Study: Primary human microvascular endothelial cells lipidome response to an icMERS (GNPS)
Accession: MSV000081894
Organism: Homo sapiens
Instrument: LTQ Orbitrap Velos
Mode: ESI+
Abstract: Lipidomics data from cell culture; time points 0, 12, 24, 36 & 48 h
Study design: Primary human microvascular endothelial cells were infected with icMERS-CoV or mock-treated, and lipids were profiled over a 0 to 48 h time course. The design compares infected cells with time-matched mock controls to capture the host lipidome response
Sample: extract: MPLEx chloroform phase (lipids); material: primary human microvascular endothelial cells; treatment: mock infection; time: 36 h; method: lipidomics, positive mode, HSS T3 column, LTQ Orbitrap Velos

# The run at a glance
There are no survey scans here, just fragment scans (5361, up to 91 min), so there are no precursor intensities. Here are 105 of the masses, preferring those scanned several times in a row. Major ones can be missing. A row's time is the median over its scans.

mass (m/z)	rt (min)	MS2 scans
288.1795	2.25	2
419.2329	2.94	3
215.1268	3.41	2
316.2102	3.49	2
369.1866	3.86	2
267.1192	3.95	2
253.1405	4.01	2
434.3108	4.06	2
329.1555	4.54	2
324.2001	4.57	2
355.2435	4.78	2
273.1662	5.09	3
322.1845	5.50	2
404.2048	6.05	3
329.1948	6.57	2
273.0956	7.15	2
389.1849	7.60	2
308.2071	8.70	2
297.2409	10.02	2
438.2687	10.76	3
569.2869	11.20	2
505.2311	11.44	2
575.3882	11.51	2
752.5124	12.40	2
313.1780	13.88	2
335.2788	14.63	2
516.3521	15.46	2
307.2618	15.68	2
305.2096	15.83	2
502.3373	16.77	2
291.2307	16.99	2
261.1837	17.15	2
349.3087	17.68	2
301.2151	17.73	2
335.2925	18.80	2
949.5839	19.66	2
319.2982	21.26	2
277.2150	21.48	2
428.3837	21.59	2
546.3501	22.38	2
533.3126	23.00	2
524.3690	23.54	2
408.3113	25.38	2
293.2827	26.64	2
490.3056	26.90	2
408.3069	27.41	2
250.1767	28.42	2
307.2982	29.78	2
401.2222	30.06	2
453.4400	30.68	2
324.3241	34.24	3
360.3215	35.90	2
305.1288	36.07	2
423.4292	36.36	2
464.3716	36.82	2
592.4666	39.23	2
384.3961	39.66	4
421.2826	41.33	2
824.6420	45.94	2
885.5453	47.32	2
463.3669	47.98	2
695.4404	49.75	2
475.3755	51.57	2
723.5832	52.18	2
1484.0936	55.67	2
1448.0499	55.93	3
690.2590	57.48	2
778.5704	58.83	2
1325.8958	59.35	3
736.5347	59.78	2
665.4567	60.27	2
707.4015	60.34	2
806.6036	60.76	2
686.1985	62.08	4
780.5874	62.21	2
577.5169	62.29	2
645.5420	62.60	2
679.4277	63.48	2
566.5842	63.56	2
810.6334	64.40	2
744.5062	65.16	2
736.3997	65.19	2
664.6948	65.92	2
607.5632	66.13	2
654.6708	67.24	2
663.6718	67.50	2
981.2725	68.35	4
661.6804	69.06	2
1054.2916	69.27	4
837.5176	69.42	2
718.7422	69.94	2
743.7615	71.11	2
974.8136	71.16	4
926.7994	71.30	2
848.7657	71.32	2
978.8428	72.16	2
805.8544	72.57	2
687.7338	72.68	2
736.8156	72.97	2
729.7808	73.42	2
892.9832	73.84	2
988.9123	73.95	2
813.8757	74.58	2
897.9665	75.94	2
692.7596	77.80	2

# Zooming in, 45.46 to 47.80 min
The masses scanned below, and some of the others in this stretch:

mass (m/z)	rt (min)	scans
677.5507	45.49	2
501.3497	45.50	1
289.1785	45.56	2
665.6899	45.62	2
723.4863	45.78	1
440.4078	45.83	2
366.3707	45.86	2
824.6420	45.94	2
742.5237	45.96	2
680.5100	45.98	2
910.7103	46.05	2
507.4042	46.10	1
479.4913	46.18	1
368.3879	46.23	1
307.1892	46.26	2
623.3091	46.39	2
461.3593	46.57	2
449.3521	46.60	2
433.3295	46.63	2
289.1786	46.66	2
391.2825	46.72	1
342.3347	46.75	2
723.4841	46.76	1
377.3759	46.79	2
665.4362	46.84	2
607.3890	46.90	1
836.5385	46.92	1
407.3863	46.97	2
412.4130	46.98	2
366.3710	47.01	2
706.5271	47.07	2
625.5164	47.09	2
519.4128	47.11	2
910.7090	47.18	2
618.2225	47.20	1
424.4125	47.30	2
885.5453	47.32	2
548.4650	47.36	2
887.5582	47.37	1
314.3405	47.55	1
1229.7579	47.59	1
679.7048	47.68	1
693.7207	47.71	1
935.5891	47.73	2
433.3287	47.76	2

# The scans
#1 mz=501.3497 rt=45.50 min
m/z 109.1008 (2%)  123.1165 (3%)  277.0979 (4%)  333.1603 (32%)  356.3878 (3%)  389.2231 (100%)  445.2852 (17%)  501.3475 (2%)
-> Likely formula C31H49O3P ([M+H]+, ion C31H50O3P+). Class: Benzene and substituted derivatives.
Peak assignments: 501.3475 precursor; 445.2852 C27H42O3P+ (C4H8 lost); 389.2231 C23H34O3P+; 333.1603 C19H26O3P+

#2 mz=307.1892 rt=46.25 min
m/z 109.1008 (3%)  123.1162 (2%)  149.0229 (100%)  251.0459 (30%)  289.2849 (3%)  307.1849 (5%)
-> Likely formula C18H26O4 ([M+H]+, ion C18H27O4+). Class: Benzene and substituted derivatives.
Peak assignments: 149.0229 C8H5O3+

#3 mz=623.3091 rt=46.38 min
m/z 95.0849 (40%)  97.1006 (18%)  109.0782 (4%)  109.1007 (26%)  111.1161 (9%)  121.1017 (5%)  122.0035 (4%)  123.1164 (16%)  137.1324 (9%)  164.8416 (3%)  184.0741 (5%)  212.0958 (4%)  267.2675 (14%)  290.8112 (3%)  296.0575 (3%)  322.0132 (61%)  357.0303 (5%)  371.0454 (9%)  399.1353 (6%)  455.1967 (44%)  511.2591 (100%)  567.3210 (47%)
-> Fragments with one fitting formula: 137.1324 C10H17+, 123.1164 C9H15+, 111.1161 C8H15+, 109.1007 C8H13+, 97.1006 C7H13+, 95.0849 C7H11+.

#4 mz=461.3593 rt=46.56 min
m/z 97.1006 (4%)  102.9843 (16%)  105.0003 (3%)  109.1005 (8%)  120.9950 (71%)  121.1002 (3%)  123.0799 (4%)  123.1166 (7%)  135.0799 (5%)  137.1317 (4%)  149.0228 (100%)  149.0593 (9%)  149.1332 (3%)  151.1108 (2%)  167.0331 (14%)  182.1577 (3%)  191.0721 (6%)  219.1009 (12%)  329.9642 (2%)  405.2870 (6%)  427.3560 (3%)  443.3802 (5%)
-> Fragments with one fitting formula: 135.0799 C9H11O+, 123.1166 C9H15+, 109.1005 C8H13+.

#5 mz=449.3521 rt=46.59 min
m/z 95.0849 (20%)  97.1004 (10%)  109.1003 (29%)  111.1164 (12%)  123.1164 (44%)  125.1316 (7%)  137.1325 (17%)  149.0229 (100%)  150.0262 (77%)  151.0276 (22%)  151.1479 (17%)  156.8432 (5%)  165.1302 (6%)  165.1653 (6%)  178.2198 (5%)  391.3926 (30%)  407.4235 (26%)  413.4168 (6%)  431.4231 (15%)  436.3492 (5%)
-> Fragments with one fitting formula: 151.1479 C11H19+, 137.1325 C10H17+, 125.1316 C9H17+, 123.1164 C9H15+, 111.1164 C8H15+, 109.1003 C8H13+, 97.1004 C7H13+, 95.0849 C7H11+.

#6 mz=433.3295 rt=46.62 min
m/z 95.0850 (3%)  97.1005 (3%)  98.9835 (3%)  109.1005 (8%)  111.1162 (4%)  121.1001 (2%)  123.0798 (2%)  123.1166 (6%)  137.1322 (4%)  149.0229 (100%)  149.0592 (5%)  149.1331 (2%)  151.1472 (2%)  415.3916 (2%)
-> Likely formula C27H44O4 ([M+H]+, ion C27H45O4+). Class: Benzene and substituted derivatives.
Peak assignments: 149.0592 C9H9O2+; 149.0229 C8H5O3+; 123.1166 C9H15+; 109.1005 C8H13+

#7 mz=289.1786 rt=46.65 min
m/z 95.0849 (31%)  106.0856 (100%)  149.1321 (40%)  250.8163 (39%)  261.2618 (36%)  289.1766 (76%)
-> Tentative composition C18H25O3+. A better scan would help confirm this.

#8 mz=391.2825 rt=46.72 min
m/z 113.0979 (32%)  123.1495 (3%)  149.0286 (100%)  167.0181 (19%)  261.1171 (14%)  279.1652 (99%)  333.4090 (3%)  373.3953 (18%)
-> Tentative composition C24H39O4+. A better scan would help confirm this. Much of the strong signal is not assigned to this ion.

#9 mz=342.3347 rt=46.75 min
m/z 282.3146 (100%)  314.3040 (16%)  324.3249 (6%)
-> Likely formula C21H43NO2 ([M+H]+, ion C21H44NO2+).
Possible structures for C21H43NO2 [M+H]+ (probability): 3-(octadecylamino)propanoic acid, CCCCCCCCCCCCCCCCCCNCCC(=O)O 0.28; other 0.72
Peak assignments: 324.3249 C21H42NO+ (H2O lost); 314.3040 C19H40NO2+ (C2H4 lost); 282.3146 C19H40N+ (C2H4O2 lost)

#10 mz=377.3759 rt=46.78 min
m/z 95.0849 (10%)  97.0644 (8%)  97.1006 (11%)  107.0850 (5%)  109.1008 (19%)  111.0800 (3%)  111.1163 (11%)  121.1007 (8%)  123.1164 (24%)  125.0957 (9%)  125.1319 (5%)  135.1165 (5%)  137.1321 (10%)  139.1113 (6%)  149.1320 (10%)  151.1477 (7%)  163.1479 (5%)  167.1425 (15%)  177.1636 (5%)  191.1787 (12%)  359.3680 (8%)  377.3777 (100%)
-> Tentative composition C26H49O+.
Peak assignments: 377.3777 precursor; 191.1787 C14H23+; 177.1636 C13H21+; 167.1425 C11H19O+; 163.1479 C12H19+; 151.1477 C11H19+; 149.1320 C11H17+; 139.1113 C9H15O+; 137.1321 C10H17+; 135.1165 C10H15+; 125.1319 C9H17+; 125.0957 C8H13O+; 123.1164 C9H15+; 121.1007 C9H13+; 111.1163 C8H15+; 111.0800 C7H11O+; 109.1008 C8H13+; 107.0850 C8H11+; 97.1006 C7H13+; 97.0644 C6H9O+; 95.0849 C7H11+

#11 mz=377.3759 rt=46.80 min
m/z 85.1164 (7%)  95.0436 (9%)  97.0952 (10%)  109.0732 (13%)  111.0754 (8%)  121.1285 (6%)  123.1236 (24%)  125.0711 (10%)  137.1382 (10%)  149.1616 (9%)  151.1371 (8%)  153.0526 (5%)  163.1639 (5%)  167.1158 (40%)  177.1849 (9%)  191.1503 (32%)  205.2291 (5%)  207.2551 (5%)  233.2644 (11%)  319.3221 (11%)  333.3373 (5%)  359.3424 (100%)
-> Tentative composition C26H49O+. A better scan would help confirm this. Much of the strong signal is not assigned to this ion.

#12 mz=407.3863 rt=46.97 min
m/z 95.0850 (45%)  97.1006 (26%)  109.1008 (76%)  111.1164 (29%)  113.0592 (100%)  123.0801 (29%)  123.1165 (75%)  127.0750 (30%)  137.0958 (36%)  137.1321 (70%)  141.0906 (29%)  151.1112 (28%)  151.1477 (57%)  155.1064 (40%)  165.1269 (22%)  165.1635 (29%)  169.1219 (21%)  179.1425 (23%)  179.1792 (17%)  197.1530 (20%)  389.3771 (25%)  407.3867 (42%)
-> The ion is C27H51O2+.
Peak assignments: 407.3867 precursor; 389.3771 C27H49O+ (H2O lost); 197.1530 C12H21O2+; 179.1792 C13H23+; 179.1425 C12H19O+; 169.1219 C10H17O2+; 165.1635 C12H21+; 165.1269 C11H17O+; 155.1064 C9H15O2+; 151.1477 C11H19+; 151.1112 C10H15O+; 141.0906 C8H13O2+; 137.1321 C10H17+; 137.0958 C9H13O+; 127.0750 C7H11O2+; 123.1165 C9H15+; 123.0801 C8H11O+; 113.0592 C6H9O2+; 111.1164 C8H15+; 109.1008 C8H13+; 97.1006 C7H13+; 95.0850 C7H11+

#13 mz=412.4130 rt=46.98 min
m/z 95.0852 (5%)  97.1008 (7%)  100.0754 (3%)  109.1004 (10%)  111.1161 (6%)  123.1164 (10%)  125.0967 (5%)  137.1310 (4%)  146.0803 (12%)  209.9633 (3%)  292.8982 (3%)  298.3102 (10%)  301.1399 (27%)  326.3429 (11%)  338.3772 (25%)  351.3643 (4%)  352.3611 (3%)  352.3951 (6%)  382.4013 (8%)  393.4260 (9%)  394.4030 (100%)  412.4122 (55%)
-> Tentative composition C26H54NO2+. A better scan would help confirm this.
Peak assignments: 412.4122 precursor; 394.4030 C26H52NO+ (H2O lost); 382.4013 C25H52NO+ (CH2O lost); 338.3772 C23H48N+ (C3H6O2 lost); 298.3102 C19H40NO+; 137.1310 C10H17+; 123.1164 C9H15+; 111.1161 C8H15+; 109.1004 C8H13+; 97.1008 C7H13+; 95.0852 C7H11+

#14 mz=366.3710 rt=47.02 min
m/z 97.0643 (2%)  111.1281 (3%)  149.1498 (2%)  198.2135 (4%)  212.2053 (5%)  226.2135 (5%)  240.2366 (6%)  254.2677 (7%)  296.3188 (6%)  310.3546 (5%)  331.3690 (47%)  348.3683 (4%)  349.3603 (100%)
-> The ion is C24H48NO+. A better scan would help confirm this. Much of the strong signal is not assigned to this ion.

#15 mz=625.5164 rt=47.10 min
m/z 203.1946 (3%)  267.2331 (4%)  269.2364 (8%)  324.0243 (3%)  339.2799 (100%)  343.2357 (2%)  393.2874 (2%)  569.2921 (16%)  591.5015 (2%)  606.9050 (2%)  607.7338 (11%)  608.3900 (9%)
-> The ion is C41H69O4+. A better scan would help confirm this. Much of the strong signal is not assigned to this ion.

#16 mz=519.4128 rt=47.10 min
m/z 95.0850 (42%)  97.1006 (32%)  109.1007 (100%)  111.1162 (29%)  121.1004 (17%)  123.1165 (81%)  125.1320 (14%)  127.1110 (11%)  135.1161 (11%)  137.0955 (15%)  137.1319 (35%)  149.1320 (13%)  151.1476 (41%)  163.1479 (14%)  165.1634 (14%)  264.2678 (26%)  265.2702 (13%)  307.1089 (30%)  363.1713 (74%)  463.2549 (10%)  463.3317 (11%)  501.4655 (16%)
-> Fragments with one fitting formula: 165.1634 C12H21+, 163.1479 C12H19+, 151.1476 C11H19+, 149.1320 C11H17+, 137.1319 C10H17+, 135.1161 C10H15+, 125.1320 C9H17+, 123.1165 C9H15+, 121.1004 C9H13+, 111.1162 C8H15+, 109.1007 C8H13+, 97.1006 C7H13+, 95.0850 C7H11+.

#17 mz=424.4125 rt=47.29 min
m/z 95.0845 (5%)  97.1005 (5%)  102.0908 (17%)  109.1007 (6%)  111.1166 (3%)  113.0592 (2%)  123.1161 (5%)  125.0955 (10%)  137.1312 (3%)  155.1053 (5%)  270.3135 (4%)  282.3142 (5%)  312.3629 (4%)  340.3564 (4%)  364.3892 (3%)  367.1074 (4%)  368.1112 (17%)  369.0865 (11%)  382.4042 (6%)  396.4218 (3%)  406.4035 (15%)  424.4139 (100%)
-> Tentative composition C27H54NO2+. A better scan would help confirm this.
Peak assignments: 424.4139 precursor; 406.4035 C27H52NO+ (H2O lost); 382.4042 C25H52NO+ (C2H2O lost); 340.3564 C22H46NO+ (C5H8O lost); 312.3629 C21H46N+; 282.3142 C19H40N+; 270.3135 C18H40N+; 155.1053 C9H15O2+; 137.1312 C10H17+; 125.0955 C8H13O+; 123.1161 C9H15+; 113.0592 C6H9O2+; 111.1166 C8H15+; 109.1007 C8H13+; 102.0908 C5H12NO+; 97.1005 C7H13+; 95.0845 C7H11+

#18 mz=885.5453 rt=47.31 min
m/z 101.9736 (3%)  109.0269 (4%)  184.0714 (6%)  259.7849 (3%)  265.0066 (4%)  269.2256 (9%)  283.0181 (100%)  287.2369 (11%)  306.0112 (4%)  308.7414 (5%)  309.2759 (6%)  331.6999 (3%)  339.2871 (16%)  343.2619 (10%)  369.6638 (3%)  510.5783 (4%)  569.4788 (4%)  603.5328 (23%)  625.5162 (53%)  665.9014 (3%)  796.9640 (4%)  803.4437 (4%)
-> Tentative composition C47H82O13P+. A better scan would help confirm this.
Peak assignments: 603.5328 C39H71O4+; 343.2619 C23H35O2+; 339.2871 C21H39O3+; 287.2369 C20H31O+; 269.2256 C20H29+

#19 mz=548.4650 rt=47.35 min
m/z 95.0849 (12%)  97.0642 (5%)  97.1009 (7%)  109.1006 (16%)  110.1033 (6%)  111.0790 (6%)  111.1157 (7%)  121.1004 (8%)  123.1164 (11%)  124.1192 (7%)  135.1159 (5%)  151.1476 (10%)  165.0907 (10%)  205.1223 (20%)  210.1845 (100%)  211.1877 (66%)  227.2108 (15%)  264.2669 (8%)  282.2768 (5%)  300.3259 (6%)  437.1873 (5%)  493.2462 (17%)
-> Tentative composition C34H62NO4+. A better scan would help confirm this.
Peak assignments: 300.3259 C19H42NO+; 282.2768 C18H36NO+; 264.2669 C18H34N+; 210.1845 C13H24NO+; 205.1223 C13H17O2+; 165.0907 C10H13O2+; 151.1476 C11H19+; 135.1159 C10H15+; 123.1164 C9H15+; 121.1004 C9H13+; 111.1157 C8H15+; 109.1006 C8H13+; 97.1009 C7H13+; 97.0642 C6H9O+; 95.0849 C7H11+

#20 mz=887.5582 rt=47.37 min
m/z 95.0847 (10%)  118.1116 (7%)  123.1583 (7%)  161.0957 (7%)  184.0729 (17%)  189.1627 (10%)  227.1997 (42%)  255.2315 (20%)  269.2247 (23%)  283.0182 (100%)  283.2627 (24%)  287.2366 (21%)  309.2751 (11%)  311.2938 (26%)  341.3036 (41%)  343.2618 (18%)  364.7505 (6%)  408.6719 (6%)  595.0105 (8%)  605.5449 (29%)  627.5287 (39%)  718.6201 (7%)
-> Tentative composition C47H84O13P+. Class: Glycerophospholipids.
Peak assignments: 343.2618 C23H35O2+; 341.3036 C21H41O3+; 311.2938 C20H39O2+; 287.2366 C20H31O+; 283.2627 C18H35O2+; 269.2247 C20H29+; 255.2315 C16H31O2+; 227.1997 C14H27O2+; 189.1627 C14H21+; 161.0957 C11H13O+; 95.0847 C7H11+

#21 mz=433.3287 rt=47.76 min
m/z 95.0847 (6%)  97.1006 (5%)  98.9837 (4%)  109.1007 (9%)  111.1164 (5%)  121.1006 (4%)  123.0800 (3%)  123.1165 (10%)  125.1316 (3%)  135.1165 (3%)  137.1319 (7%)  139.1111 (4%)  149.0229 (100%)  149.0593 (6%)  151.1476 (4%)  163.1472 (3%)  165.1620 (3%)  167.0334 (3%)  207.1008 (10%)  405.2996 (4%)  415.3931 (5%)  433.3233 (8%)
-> Likely formula C27H44O4 ([M+H]+, ion C27H45O4+). Class: Benzene and substituted derivatives.
Peak assignments: 207.1008 C12H15O3+; 149.0593 C9H9O2+; 149.0229 C8H5O3+; 137.1319 C10H17+; 123.1165 C9H15+; 121.1006 C9H13+; 111.1164 C8H15+; 109.1007 C8H13+; 97.1006 C7H13+; 95.0847 C7H11+

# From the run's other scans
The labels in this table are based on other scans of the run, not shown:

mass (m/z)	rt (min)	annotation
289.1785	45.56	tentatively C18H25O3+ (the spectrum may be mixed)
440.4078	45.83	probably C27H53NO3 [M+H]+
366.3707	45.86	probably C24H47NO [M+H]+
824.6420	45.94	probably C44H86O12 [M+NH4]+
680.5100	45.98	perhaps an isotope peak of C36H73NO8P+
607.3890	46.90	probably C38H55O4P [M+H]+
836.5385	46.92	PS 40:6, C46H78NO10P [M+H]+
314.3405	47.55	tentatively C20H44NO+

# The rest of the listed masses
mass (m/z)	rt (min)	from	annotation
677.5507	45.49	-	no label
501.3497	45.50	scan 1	probably C31H49O3P [M+H]+
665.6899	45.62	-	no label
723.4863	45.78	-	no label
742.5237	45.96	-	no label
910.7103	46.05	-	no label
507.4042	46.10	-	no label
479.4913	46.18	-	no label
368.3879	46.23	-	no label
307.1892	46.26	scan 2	probably C18H26O4 [M+H]+
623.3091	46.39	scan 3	no label
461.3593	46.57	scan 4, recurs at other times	no label (perhaps background, or a peak's tail)
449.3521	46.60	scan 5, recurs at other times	no label (perhaps background, or a peak's tail)
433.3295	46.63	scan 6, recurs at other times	probably C27H44O4 [M+H]+ (perhaps background, or a peak's tail)
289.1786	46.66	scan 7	tentatively C18H25O3+
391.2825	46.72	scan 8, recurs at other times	tentatively C24H39O4+ (the spectrum may be mixed) (perhaps background, or a peak's tail)
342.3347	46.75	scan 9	probably C21H43NO2 [M+H]+
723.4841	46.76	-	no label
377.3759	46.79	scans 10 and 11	tentatively C26H49O+
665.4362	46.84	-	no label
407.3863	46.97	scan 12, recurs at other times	C27H51O2+ (perhaps background, or a peak's tail)
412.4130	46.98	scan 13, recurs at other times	tentatively C26H54NO2+ (perhaps background, or a peak's tail)
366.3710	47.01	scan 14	probably C24H48NO+ (the spectrum may be mixed)
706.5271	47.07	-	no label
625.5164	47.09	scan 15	probably C41H69O4+ (the spectrum may be mixed)
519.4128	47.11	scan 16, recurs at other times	no label (perhaps background, or a peak's tail)
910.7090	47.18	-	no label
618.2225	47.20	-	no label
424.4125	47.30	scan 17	tentatively C27H54NO2+
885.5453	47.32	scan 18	tentatively C47H82O13P+
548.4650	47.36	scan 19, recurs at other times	tentatively C34H62NO4+ (perhaps background, or a peak's tail)
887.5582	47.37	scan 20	tentatively C47H84O13P+
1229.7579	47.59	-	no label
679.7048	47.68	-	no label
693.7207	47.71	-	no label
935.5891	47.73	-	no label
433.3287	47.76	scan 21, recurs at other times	probably C27H44O4 [M+H]+ (perhaps background, or a peak's tail)